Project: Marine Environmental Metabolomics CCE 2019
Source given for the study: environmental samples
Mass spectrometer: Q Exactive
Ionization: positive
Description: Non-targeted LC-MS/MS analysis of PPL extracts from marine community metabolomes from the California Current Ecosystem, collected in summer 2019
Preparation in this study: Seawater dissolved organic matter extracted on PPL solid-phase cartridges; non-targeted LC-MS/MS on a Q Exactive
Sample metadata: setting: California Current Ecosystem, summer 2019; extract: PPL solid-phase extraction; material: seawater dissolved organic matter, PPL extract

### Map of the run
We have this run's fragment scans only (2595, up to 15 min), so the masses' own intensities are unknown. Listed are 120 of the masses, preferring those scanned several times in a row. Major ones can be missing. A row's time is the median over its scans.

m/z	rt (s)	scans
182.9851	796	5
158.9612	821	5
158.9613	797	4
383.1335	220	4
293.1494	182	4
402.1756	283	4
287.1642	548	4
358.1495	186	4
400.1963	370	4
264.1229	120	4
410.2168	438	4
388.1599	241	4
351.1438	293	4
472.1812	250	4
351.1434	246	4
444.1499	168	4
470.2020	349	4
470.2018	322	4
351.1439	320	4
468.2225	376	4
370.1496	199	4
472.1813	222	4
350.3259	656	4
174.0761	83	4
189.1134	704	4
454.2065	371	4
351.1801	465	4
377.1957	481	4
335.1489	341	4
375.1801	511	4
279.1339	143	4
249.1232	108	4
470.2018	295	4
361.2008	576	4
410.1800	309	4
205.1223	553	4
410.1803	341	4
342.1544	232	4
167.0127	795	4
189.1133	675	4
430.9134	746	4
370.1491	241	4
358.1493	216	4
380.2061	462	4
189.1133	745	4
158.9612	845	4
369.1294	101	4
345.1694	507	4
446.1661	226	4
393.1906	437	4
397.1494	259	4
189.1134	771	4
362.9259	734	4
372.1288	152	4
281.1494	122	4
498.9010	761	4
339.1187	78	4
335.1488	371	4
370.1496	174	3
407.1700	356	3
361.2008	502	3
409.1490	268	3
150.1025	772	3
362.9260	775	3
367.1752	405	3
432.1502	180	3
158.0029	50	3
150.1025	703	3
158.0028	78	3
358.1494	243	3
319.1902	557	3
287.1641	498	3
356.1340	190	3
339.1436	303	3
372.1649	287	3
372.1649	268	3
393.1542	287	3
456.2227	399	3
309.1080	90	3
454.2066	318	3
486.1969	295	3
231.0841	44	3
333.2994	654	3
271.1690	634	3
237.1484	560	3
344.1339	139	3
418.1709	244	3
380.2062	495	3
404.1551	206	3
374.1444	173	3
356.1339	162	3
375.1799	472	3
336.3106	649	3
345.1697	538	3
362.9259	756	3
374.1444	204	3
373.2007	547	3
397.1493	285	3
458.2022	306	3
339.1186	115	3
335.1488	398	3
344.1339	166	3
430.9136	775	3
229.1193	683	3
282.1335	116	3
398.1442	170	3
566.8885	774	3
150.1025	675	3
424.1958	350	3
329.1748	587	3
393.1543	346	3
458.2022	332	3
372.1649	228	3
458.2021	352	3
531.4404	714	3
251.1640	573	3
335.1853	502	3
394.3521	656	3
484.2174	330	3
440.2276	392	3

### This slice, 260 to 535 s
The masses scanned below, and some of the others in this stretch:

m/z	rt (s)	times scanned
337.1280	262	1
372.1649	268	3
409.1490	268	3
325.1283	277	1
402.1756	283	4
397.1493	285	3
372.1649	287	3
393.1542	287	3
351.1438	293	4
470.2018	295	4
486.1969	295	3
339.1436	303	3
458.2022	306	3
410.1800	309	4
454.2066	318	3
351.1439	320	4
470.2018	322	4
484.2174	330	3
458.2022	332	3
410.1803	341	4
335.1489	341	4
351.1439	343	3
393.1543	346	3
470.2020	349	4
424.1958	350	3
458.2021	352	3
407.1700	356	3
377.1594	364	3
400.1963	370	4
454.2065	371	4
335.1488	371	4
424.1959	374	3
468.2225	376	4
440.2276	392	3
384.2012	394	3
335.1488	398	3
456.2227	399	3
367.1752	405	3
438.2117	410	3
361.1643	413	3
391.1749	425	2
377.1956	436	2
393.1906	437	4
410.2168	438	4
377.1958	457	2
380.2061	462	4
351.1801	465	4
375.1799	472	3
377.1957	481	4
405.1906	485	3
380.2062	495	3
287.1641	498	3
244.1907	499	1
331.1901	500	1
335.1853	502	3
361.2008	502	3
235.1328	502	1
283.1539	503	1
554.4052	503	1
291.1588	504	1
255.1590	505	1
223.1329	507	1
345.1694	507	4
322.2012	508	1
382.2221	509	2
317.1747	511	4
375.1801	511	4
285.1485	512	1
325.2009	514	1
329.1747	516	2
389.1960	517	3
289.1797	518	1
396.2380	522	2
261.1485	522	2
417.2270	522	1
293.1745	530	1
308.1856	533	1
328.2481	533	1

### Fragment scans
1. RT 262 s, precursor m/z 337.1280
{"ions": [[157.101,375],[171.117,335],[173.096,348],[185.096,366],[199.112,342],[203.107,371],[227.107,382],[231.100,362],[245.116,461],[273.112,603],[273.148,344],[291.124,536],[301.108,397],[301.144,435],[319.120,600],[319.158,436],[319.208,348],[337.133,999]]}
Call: Ion formula C17H21O7+; adduct and structure open. (p = 0.98).
Peaks: 171.117 C13H15+ (C4H6O7 lost) | 185.096 C13H13O+ (C4H8O6 lost) | 199.112 C14H15O+ (C3H6O6 lost) | 203.107 C13H15O2+ (C4H6O5 lost) | 227.107 C15H15O2+ (C2H6O5 lost) | 273.112 C16H17O4+ (CH2O2 + H2O lost) | 291.124 C16H19O5+ (CH2O2 lost) | 301.108 C17H17O5+ (2 H2O lost) | 337.133 precursor

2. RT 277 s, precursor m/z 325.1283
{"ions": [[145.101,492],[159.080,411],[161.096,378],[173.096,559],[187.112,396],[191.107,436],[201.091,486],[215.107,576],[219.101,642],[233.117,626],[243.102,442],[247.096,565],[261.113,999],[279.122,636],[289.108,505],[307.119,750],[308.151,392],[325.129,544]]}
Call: Ion formula C16H21O7+; adduct and structure open. (p = 1.00).
Peaks: 159.080 C11H11O+ (C5H10O6 lost) | 187.112 C13H15O+ (C3H6O6 lost) | 191.107 C12H15O2+ (C4H6O5 lost) | 201.091 C13H13O2+ (C3H8O5 lost) | 215.107 C14H15O2+ (C2H6O5 lost) | 243.102 C15H15O3+ | 261.113 C15H17O4+ (CH2O2 + H2O lost) | 289.108 C16H17O5+ (2 H2O lost) | 307.119 C16H19O6+ (H2O lost) | 325.129 precursor

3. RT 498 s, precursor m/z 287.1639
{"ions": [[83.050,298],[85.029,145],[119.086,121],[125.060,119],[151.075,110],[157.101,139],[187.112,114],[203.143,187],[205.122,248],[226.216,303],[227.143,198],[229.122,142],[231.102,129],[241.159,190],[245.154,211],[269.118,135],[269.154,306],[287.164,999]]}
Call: Ion formula C18H23O3+; adduct and structure open. (p = 0.99).
Peaks: 83.050 C5H7O+ | 85.029 C4H5O2+ | 119.086 C9H11+ (C9H12O3 lost) | 125.060 C7H9O2+ (C11H14O lost) | 151.075 C9H11O2+ (C9H12O lost) | 187.112 C13H15O+ (C5H8O2 lost) | 203.143 C14H19O+ (C4H4O2 lost) | 205.122 C13H17O2+ (C5H6O lost) | 227.143 C16H19O+ (C2H4O2 lost) | 231.102 C14H15O3+ (C4H8 lost) | 241.159 C17H21O+ (CH2O2 lost) | 245.154 C16H21O2+ (C2H2O lost) | 269.154 C18H21O2+ (H2O lost) | 287.164 precursor

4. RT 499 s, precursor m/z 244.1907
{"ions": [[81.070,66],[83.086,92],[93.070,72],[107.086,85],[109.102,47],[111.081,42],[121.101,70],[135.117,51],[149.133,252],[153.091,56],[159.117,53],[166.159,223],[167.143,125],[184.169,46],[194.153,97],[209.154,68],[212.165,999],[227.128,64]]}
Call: Likely formula C13H25NO3 ([M+H]+, ion C13H26NO3+). (p = 0.97).
Peaks: 81.070 C6H9+ (C7H17NO3 lost) | 83.086 C6H11+ (C7H15NO3 lost) | 93.070 C7H9+ | 107.086 C8H11+ | 109.102 C8H13+ (C5H13NO3 lost) | 111.081 C7H11O+ (C6H15NO2 lost) | 121.101 C9H13+ | 135.117 C10H15+ | 149.133 C11H17+ | 166.159 C11H20N+ (C2H6O3 lost) | 167.143 C11H19O+ (C2H7NO2 lost) | 184.169 C11H22NO+ (C2H4O2 lost) | 209.154 C13H21O2+ (H2O + NH3 lost) | 212.165 C12H22NO2+ (CH4O lost)

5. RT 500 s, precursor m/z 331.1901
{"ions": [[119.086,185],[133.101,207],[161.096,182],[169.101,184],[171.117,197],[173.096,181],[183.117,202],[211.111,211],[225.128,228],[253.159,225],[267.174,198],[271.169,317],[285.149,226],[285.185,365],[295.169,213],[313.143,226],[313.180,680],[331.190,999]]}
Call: Ion formula C20H27O4+; adduct and structure open. (p = 1.00).
Peaks: 119.086 C9H11+ | 169.101 C13H13+ (C7H14O4 lost) | 171.117 C13H15+ (C7H12O4 lost) | 183.117 C14H15+ (C6H12O4 lost) | 225.128 C16H17O+ (C4H10O3 lost) | 253.159 C18H21O+ (C2H6O3 lost) | 267.174 C19H23O+ (CH2O2 + H2O lost) | 271.169 C18H23O2+ (C2H4O2 lost) | 285.149 C18H21O3+ (C2H6O lost) | 285.185 C19H25O2+ (CH2O2 lost) | 313.180 C20H25O3+ (H2O lost) | 331.190 precursor

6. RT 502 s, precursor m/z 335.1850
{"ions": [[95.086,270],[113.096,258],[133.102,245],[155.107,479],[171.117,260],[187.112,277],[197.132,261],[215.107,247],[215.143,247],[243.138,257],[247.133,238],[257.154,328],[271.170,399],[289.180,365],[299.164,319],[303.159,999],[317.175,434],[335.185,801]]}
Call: Ion formula C19H27O5+; adduct and structure open. (p = 1.00).
Peaks: 95.086 C7H11+ | 113.096 C7H13O+ | 155.107 C9H15O2+ (C10H12O3 lost) | 171.117 C13H15+ (C6H12O5 lost) | 187.112 C13H15O+ (C6H12O4 lost) | 197.132 C15H17+ (C4H10O5 lost) | 215.107 C14H15O2+ (C5H12O3 lost) | 215.143 C15H19O+ (C4H8O4 lost) | 243.138 C16H19O2+ (C3H8O3 lost) | 247.133 C15H19O3+ (C4H8O2 lost) | 257.154 C17H21O2+ (C2H6O3 lost) | 271.170 C18H23O2+ (CH2O2 + H2O lost) | 289.180 C18H25O3+ (CH2O2 lost) | 299.164 C19H23O3+ (2 H2O lost) | 303.159 C18H23O4+ (CH4O lost) | 317.175 C19H25O4+ (H2O lost) | 335.185 precursor

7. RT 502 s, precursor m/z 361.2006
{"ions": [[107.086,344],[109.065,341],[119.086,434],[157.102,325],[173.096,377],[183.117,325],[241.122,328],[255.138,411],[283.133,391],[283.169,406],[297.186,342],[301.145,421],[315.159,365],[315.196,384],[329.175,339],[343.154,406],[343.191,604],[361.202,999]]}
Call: Ion formula C21H29O5+; adduct and structure open. (p = 1.00).
Peaks: 107.086 C8H11+ | 109.065 C7H9O+ | 119.086 C9H11+ | 183.117 C14H15+ (C7H14O5 lost) | 241.122 C16H17O2+ (C5H12O3 lost) | 255.138 C17H19O2+ (C4H10O3 lost) | 283.133 C18H19O3+ | 283.169 C19H23O2+ (C2H6O3 lost) | 297.186 C20H25O2+ (CH2O2 + H2O lost) | 301.145 C18H21O4+ (C3H8O lost) | 315.196 C20H27O3+ (CH2O2 lost) | 329.175 C20H25O4+ (CH4O lost) | 343.191 C21H27O4+ (H2O lost) | 361.202 precursor

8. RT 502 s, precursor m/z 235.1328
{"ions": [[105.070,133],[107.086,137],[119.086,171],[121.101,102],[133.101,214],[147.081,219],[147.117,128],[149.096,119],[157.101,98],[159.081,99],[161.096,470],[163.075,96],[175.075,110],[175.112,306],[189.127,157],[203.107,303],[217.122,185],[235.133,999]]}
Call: Ion formula C14H19O3+; adduct and structure open. (p = 1.00).
Peaks: 105.070 C8H9+ (C6H10O3 lost) | 107.086 C8H11+ (C6H8O3 lost) | 119.086 C9H11+ (C5H8O3 lost) | 121.101 C9H13+ (C5H6O3 lost) | 147.081 C10H11O+ (C4H8O2 lost) | 147.117 C11H15+ (C3H4O3 lost) | 149.096 C10H13O+ (C4H6O2 lost) | 159.081 C11H11O+ (C3H8O2 lost) | 163.075 C10H11O2+ (C4H8O lost) | 175.075 C11H11O2+ (C3H8O lost) | 175.112 C12H15O+ (C2H4O2 lost) | 189.127 C13H17O+ (CH2O2 lost) | 203.107 C13H15O2+ (CH4O lost) | 235.133 precursor

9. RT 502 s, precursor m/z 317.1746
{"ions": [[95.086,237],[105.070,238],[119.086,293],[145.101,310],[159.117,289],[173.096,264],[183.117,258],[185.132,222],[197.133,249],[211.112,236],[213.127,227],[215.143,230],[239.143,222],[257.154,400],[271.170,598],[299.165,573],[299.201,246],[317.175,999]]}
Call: Ion formula C19H25O4+; adduct and structure open. (p = 1.00).
Peaks: 95.086 C7H11+ | 105.070 C8H9+ | 119.086 C9H11+ (C10H14O4 lost) | 183.117 C14H15+ (C5H10O4 lost) | 185.132 C14H17+ (C5H8O4 lost) | 197.133 C15H17+ (C4H8O4 lost) | 211.112 C15H15O+ (C4H10O3 lost) | 213.127 C15H17O+ (C4H8O3 lost) | 239.143 C17H19O+ (C2H6O3 lost) | 257.154 C17H21O2+ (C2H4O2 lost) | 271.170 C18H23O2+ (CH2O2 lost) | 299.165 C19H23O3+ (H2O lost) | 317.175 precursor

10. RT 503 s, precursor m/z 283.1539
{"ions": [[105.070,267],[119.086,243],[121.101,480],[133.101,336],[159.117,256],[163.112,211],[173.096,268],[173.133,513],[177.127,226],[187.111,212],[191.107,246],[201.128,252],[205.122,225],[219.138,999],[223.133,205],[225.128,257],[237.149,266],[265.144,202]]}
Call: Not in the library, but it fragments like a known compound (CC(C(=O)O)=C1CCC2(C)CCC(=O)C(C)C2C1=O) offset by +18.0106 = +H2O. Ion formula C15H23O5+. The formula is firmer than the structure.
Peaks: 105.070 C8H9+ (C7H14O5 lost) | 119.086 C9H11+ (C6H12O5 lost) | 121.101 C9H13+ (C6H10O5 lost) | 163.112 C11H15O+ (C4H8O4 lost) | 173.133 C13H17+ (C2H6O5 lost) | 177.127 C12H17O+ (C3H6O4 lost) | 191.107 C12H15O2+ (C3H8O3 lost) | 201.128 C14H17O+ | 205.122 C13H17O2+ (C2H6O3 lost) | 219.138 C14H19O2+ (CH2O2 + H2O lost) | 223.133 C13H19O3+ (C2H4O2 lost) | 237.149 C14H21O3+ (CH2O2 lost) | 265.144 C15H21O4+ (H2O lost)

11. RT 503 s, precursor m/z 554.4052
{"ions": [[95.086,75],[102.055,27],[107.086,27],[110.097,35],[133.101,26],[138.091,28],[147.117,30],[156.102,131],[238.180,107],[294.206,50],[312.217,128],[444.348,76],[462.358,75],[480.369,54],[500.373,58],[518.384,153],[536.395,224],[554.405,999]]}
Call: Ion formula C31H56NO7+; adduct and structure open. (p = 0.91).
Peaks: 95.086 C7H11+ | 102.055 C4H8NO2+ | 107.086 C8H11+ | 110.097 C7H12N+ | 138.091 C8H12NO+ | 147.117 C11H15+ | 156.102 C8H14NO2+ | 238.180 C14H24NO2+ | 294.206 C17H28NO3+ | 444.348 C28H46NO3+ | 462.358 C28H48NO4+ (C3H8O3 lost) | 480.369 C28H50NO5+ (C3H6O2 lost) | 518.384 C31H52NO5+ (2 H2O lost) | 536.395 C31H54NO6+ (H2O lost) | 554.405 precursor

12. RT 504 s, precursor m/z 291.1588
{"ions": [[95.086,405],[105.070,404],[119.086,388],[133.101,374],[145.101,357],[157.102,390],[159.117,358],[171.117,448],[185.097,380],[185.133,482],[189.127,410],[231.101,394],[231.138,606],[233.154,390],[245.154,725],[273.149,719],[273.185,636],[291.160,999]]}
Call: Ion formula C17H23O4+; adduct and structure open. (p = 0.99).
Peaks: 95.086 C7H11+ (C10H12O4 lost) | 105.070 C8H9+ (C9H14O4 lost) | 119.086 C9H11+ (C8H12O4 lost) | 171.117 C13H15+ (C4H8O4 lost) | 185.097 C13H13O+ (C4H10O3 lost) | 185.133 C14H17+ (C3H6O4 lost) | 189.127 C13H17O+ (C4H6O3 lost) | 231.101 C14H15O3+ (C3H8O lost) | 231.138 C15H19O2+ (C2H4O2 lost) | 233.154 C15H21O2+ (C2H2O2 lost) | 245.154 C16H21O2+ (CH2O2 lost) | 273.149 C17H21O3+ (H2O lost) | 291.160 precursor

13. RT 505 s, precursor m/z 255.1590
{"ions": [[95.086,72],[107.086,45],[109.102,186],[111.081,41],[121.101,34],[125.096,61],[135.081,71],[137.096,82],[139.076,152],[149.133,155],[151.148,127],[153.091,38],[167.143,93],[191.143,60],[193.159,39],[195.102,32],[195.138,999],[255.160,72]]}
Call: Ion formula C14H23O4+; adduct and structure open. (p = 0.99).
Peaks: 95.086 C7H11+ (C7H12O4 lost) | 107.086 C8H11+ (C6H12O4 lost) | 109.102 C8H13+ (C6H10O4 lost) | 111.081 C7H11O+ (C7H12O3 lost) | 125.096 C8H13O+ (C6H10O3 lost) | 135.081 C9H11O+ (C5H12O3 lost) | 137.096 C9H13O+ (C5H10O3 lost) | 139.076 C8H11O2+ (C6H12O2 lost) | 149.133 C11H17+ (C3H6O4 lost) | 151.148 C11H19+ (C3H4O4 lost) | 167.143 C11H19O+ (C3H4O3 lost) | 191.143 C13H19O+ (CH2O2 + H2O lost) | 195.138 C12H19O2+ (C2H4O2 lost) | 255.160 precursor

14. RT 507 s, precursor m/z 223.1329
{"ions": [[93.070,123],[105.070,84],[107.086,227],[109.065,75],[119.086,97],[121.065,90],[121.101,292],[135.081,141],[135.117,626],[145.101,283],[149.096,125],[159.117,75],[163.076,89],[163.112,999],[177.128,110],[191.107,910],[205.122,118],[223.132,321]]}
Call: Ion formula C13H19O3+; adduct and structure open. (p = 1.00).
Peaks: 93.070 C7H9+ (C6H10O3 lost) | 105.070 C8H9+ (C5H10O3 lost) | 107.086 C8H11+ (C5H8O3 lost) | 109.065 C7H9O+ (C6H10O2 lost) | 119.086 C9H11+ (C4H8O3 lost) | 121.065 C8H9O+ (C5H10O2 lost) | 121.101 C9H13+ (C4H6O3 lost) | 135.081 C9H11O+ (C4H8O2 lost) | 135.117 C10H15+ (C3H4O3 lost) | 149.096 C10H13O+ (C3H6O2 lost) | 163.076 C10H11O2+ (C3H8O lost) | 163.112 C11H15O+ (C2H4O2 lost) | 177.128 C12H17O+ (CH2O2 lost) | 191.107 C12H15O2+ (CH4O lost) | 205.122 C13H17O2+ (H2O lost) | 223.132 precursor

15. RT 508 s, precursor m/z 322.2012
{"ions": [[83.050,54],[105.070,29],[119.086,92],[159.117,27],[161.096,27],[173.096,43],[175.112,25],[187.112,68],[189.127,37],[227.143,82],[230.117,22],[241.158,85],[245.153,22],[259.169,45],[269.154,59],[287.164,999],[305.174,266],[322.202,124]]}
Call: Level 3: related to the [M+NH4]+ ion of Psilostachyin B, C=C1C(=O)OC2C1CCC(C)=C1CCC(=O)OC12C, with +C3H6 (+42.0470 Da). Likely C18H24O4, observed as [M+NH4]+. The formula is firmer than the structure.
Peaks: 105.070 C8H9+ | 119.086 C9H11+ | 175.112 C12H15O+ (C6H13NO3 lost) | 187.112 C13H15O+ (C5H13NO3 lost) | 189.127 C13H17O+ (C5H11NO3 lost) | 227.143 C16H19O+ | 241.158 C17H21O+ | 259.169 C17H23O2+ (CH5NO2 lost) | 269.154 C18H21O2+ (2 H2O + NH3 lost) | 287.164 C18H23O3+ (H2O + NH3 lost) | 322.202 precursor

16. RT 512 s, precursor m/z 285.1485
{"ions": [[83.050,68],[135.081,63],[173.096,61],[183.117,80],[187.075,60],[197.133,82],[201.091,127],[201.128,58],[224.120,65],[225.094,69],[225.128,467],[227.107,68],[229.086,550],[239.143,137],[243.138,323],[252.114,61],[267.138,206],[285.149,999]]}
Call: Ion formula C18H21O3+; adduct and structure open. (p = 1.00).
Peaks: 83.050 C5H7O+ | 135.081 C9H11O+ (C9H10O2 lost) | 183.117 C14H15+ (C4H6O3 lost) | 187.075 C12H11O2+ (C6H10O lost) | 197.133 C15H17+ (C3H4O3 lost) | 201.091 C13H13O2+ (C5H8O lost) | 201.128 C14H17O+ (C4H4O2 lost) | 224.120 C16H16O+• | 225.128 C16H17O+ (C2H4O2 lost) | 227.107 C15H15O2+ (C3H6O lost) | 229.086 C14H13O3+ (C4H8 lost) | 239.143 C17H19O+ (CH2O2 lost) | 243.138 C16H19O2+ (C2H2O lost) | 267.138 C18H19O2+ (H2O lost) | 285.149 precursor

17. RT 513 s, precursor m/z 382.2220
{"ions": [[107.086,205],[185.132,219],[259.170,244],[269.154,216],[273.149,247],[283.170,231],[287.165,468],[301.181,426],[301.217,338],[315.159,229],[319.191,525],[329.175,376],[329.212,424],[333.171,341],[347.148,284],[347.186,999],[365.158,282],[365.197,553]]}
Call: Likely formula C20H28O6 ([M+NH4]+, ion C20H32NO6+). (p = 0.97).
Peaks: 107.086 C8H11+ | 185.132 C14H17+ (C6H15NO6 lost) | 259.170 C17H23O2+ (C3H9NO4 lost) | 269.154 C18H21O2+ | 273.149 C17H21O3+ | 283.170 C19H23O2+ | 287.165 C18H23O3+ | 301.181 C19H25O3+ | 315.159 C19H23O4+ | 319.191 C19H27O4+ (CH5NO2 lost) | 329.175 C20H25O4+ (2 H2O + NH3 lost) | 333.171 C19H25O5+ | 347.186 C20H27O5+ (H2O + NH3 lost) | 365.197 C20H29O6+ (NH3 lost)

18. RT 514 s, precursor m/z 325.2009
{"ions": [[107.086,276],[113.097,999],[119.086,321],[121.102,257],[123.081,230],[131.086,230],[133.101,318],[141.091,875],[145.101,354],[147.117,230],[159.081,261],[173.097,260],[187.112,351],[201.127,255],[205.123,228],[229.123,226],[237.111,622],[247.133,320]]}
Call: Ion formula C18H29O5+; adduct and structure open. (p = 0.91).
Peaks: 107.086 C8H11+ | 113.097 C7H13O+ | 119.086 C9H11+ | 121.102 C9H13+ | 123.081 C8H11O+ | 131.086 C10H11+ (C8H18O5 lost) | 141.091 C8H13O2+ (C10H16O3 lost) | 147.117 C11H15+ (C7H14O5 lost) | 159.081 C11H11O+ | 205.123 C13H17O2+ (C5H12O3 lost) | 229.123 C15H17O2+ | 247.133 C15H19O3+

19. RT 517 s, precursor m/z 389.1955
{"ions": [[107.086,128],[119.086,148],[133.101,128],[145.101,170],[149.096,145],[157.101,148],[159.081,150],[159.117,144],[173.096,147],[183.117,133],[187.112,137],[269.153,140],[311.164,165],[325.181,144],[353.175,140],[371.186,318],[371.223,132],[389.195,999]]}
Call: Ion formula C22H29O6+; adduct and structure open. (p = 1.00).
Peaks: 107.086 C8H11+ | 119.086 C9H11+ | 149.096 C10H13O+ | 159.081 C11H11O+ | 183.117 C14H15+ | 187.112 C13H15O+ | 269.153 C18H21O2+ (C4H8O4 lost) | 311.164 C20H23O3+ (C2H6O3 lost) | 325.181 C21H25O3+ (CH2O2 + H2O lost) | 353.175 C22H25O4+ (2 H2O lost) | 371.186 C22H27O5+ (H2O lost) | 389.195 precursor

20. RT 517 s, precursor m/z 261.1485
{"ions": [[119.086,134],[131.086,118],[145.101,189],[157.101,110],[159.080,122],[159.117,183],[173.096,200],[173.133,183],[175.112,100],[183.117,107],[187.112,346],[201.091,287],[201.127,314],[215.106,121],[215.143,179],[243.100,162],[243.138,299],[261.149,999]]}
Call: Ion formula C16H21O3+; adduct and structure open. (p = 1.00).
Peaks: 119.086 C9H11+ (C7H10O3 lost) | 131.086 C10H11+ (C6H10O3 lost) | 159.080 C11H11O+ (C5H10O2 lost) | 173.133 C13H17+ (C3H4O3 lost) | 175.112 C12H15O+ (C4H6O2 lost) | 183.117 C14H15+ (C2H6O3 lost) | 187.112 C13H15O+ (C3H6O2 lost) | 201.091 C13H13O2+ (C3H8O lost) | 201.127 C14H17O+ (C2H4O2 lost) | 215.143 C15H19O+ (CH2O2 lost) | 243.138 C16H19O2+ (H2O lost) | 261.149 precursor

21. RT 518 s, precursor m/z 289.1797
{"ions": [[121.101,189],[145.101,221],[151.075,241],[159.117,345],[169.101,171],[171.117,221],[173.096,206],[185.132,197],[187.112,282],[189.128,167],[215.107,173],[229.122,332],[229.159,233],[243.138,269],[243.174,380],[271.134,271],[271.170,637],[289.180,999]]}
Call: Ion formula C18H25O3+; adduct and structure open. (p = 0.97).
Peaks: 121.101 C9H13+ (C9H12O3 lost) | 151.075 C9H11O2+ (C9H14O lost) | 169.101 C13H13+ (C5H12O3 lost) | 171.117 C13H15+ (C5H10O3 lost) | 185.132 C14H17+ (C4H8O3 lost) | 187.112 C13H15O+ (C5H10O2 lost) | 189.128 C13H17O+ (C5H8O2 lost) | 215.107 C14H15O2+ (C4H10O lost) | 229.122 C15H17O2+ (C3H8O lost) | 229.159 C16H21O+ (C2H4O2 lost) | 243.138 C16H19O2+ (C2H6O lost) | 243.174 C17H23O+ (CH2O2 lost) | 271.170 C18H23O2+ (H2O lost) | 289.180 precursor

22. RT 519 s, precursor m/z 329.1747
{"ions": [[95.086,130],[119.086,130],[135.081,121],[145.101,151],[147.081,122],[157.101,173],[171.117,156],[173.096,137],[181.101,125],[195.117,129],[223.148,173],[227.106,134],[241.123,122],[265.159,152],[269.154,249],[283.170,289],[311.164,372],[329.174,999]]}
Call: Ion formula C20H25O4+; adduct and structure open. (p = 1.00).
Peaks: 95.086 C7H11+ | 119.086 C9H11+ | 135.081 C9H11O+ (C11H14O3 lost) | 147.081 C10H11O+ (C10H14O3 lost) | 171.117 C13H15+ (C7H10O4 lost) | 181.101 C14H13+ (C6H12O4 lost) | 195.117 C15H15+ (C5H10O4 lost) | 223.148 C17H19+ (C3H6O4 lost) | 241.123 C16H17O2+ (C4H8O2 lost) | 265.159 C19H21O+ (CH2O2 + H2O lost) | 269.154 C18H21O2+ (C2H4O2 lost) | 283.170 C19H23O2+ (CH2O2 lost) | 311.164 C20H23O3+ (H2O lost) | 329.174 precursor

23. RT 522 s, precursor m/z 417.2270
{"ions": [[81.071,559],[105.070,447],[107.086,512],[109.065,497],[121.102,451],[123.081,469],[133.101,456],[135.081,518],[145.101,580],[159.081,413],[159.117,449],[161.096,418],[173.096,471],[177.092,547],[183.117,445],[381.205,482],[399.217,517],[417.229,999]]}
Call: Ion formula C24H33O6+; adduct and structure open. (p = 1.00).
Peaks: 81.071 C6H9+ | 105.070 C8H9+ | 107.086 C8H11+ | 109.065 C7H9O+ | 121.102 C9H13+ | 123.081 C8H11O+ | 135.081 C9H11O+ | 159.081 C11H11O+ | 177.092 C11H13O2+ | 183.117 C14H15+ | 399.217 C24H31O5+ (H2O lost) | 417.229 precursor

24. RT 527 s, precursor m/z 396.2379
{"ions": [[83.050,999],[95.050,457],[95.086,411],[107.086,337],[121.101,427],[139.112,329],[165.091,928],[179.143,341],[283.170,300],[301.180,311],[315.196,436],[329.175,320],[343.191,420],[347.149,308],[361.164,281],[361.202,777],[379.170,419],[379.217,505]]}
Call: Likely formula C21H30O6 ([M+NH4]+, ion C21H34NO6+). (p = 0.94).
Peaks: 83.050 C5H7O+ | 95.050 C6H7O+ | 95.086 C7H11+ | 107.086 C8H11+ | 121.101 C9H13+ | 139.112 C9H15O+ | 165.091 C10H13O2+ | 179.143 C12H19O+ | 283.170 C19H23O2+ | 301.180 C19H25O3+ | 315.196 C20H27O3+ | 329.175 C20H25O4+ | 343.191 C21H27O4+ (2 H2O + NH3 lost) | 361.202 C21H29O5+ (H2O + NH3 lost)

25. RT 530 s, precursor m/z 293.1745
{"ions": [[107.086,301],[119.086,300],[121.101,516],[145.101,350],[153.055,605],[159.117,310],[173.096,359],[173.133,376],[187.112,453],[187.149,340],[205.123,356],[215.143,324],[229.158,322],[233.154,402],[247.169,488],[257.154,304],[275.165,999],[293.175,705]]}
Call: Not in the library, but it fragments like parthenolide (C=C1C(=O)OC2C1CCC(C)=CCCC1(C)OC21) offset by +44.0262 = +C2H4O. Ion C17H25O4+, neutral C17H24O4. The formula is firmer than the structure.
Peaks: 107.086 C8H11+ (C9H14O4 lost) | 119.086 C9H11+ (C8H14O4 lost) | 121.101 C9H13+ (C8H12O4 lost) | 187.112 C13H15O+ (C4H10O3 lost) | 187.149 C14H19+ (C3H6O4 lost) | 205.123 C13H17O2+ (C4H8O2 lost) | 215.143 C15H19O+ (C2H6O3 lost) | 229.158 C16H21O+ (CH2O2 + H2O lost) | 233.154 C15H21O2+ (C2H4O2 lost) | 247.169 C16H23O2+ (CH2O2 lost) | 257.154 C17H21O2+ (2 H2O lost) | 275.165 C17H23O3+ (H2O lost) | 293.175 precursor

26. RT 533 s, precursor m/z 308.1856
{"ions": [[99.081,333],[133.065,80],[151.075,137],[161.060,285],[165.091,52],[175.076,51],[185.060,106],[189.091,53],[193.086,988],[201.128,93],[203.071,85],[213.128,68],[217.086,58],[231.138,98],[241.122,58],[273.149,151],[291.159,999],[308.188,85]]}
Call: Ion formula C17H26NO4+; adduct and structure open. (p = 1.00).
Peaks: 99.081 C6H11O+ | 133.065 C9H9O+ (C8H17NO3 lost) | 151.075 C9H11O2+ (C8H15NO2 lost) | 161.060 C10H9O2+ (C7H17NO2 lost) | 165.091 C10H13O2+ (C7H13NO2 lost) | 175.076 C11H11O2+ (C6H15NO2 lost) | 189.091 C12H13O2+ (C5H13NO2 lost) | 193.086 C11H13O3+ (C6H13NO lost) | 201.128 C14H17O+ (C3H9NO3 lost) | 213.128 C15H17O+ | 231.138 C15H19O2+ (C2H7NO2 lost) | 241.122 C16H17O2+ | 273.149 C17H21O3+ (H2O + NH3 lost) | 291.159 C17H23O4+ (NH3 lost) | 308.188 precursor

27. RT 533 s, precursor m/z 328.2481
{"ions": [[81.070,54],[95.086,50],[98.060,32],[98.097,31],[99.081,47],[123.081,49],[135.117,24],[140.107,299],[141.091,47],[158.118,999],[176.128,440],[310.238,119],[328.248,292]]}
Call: [M+H]+ of C18H33NO4; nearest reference CC(C)CC1NC(=O)CCCCCCCC(C)OC(=O)CC1O, or a close isomer.
Peaks: 123.081 C8H11O+ | 135.117 C10H15+ (C8H19NO4 lost) | 140.107 C8H14NO+ (C10H20O3 lost) | 158.118 C8H16NO2+ (C10H18O2 lost) | 176.128 C8H18NO3+ (C10H16O lost) | 310.238 C18H32NO3+ (H2O lost) | 328.248 precursor

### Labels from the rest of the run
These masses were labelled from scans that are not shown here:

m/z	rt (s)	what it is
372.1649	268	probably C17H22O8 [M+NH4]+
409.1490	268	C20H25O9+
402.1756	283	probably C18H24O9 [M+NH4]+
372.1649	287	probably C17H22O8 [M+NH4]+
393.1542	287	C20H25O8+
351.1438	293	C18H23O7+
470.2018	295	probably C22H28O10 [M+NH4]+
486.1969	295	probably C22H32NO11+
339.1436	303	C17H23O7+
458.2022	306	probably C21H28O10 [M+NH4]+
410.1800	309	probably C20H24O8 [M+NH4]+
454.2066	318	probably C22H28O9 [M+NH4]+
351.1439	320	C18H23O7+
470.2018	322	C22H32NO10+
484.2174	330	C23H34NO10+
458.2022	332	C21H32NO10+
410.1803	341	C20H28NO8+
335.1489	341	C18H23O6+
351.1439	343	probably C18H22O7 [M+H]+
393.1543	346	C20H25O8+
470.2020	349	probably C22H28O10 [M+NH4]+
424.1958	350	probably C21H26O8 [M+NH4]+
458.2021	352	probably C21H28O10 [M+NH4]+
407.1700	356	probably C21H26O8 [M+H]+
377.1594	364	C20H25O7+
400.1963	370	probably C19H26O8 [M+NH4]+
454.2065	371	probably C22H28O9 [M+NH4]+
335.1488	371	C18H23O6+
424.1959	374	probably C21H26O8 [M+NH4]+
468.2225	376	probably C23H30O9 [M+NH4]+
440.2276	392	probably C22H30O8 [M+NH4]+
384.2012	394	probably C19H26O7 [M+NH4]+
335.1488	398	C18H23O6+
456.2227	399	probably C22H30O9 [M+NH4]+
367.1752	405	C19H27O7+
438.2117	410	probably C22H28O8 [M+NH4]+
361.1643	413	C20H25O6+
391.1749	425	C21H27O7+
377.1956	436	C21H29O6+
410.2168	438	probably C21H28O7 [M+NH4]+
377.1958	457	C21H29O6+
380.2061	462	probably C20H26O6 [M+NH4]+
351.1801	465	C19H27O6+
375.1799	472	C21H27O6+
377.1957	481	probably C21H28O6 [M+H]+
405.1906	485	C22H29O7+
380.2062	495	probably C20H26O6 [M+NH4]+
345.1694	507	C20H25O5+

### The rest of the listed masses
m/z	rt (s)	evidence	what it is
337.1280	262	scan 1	C17H21O7+
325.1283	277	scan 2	C16H21O7+
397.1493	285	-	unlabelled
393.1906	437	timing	probably [M+H]+ of the molecule that gives 410.2168 (C21H28O7)
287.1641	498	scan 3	C18H23O3+
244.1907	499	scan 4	probably C13H25NO3 [M+H]+
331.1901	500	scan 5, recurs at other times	C20H27O4+ (perhaps background, or a peak's tail)
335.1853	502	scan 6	C19H27O5+
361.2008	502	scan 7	C21H29O5+
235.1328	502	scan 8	C14H19O3+
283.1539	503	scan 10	C15H23O5+
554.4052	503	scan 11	C31H56NO7+
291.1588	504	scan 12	C17H23O4+
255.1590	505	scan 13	C14H23O4+
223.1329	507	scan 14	C13H19O3+
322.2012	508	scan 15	probably C18H24O4 [M+NH4]+
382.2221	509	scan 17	probably C20H28O6 [M+NH4]+
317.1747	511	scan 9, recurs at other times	C19H25O4+ (perhaps background, or a peak's tail)
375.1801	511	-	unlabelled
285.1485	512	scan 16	C18H21O3+
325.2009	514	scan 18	C18H29O5+
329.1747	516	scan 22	C20H25O4+
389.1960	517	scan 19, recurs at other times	C22H29O6+ (perhaps background, or a peak's tail)
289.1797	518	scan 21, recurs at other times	C18H25O3+ (perhaps background, or a peak's tail)
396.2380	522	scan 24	probably C21H30O6 [M+NH4]+
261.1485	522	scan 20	C16H21O3+
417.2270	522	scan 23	C24H33O6+
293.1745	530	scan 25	C17H25O4+
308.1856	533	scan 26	C17H26NO4+
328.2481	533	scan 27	tentatively CC(C)CC1NC(=O)CCCCCCCC(C)OC(=O)CC1O or an isomer, C18H33NO4 [M+H]+

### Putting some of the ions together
- At 438 s, 2 masses probably come from one molecule, C21H28O7: 410.2168 [M+NH4]+ and 393.1906 [M+H]+.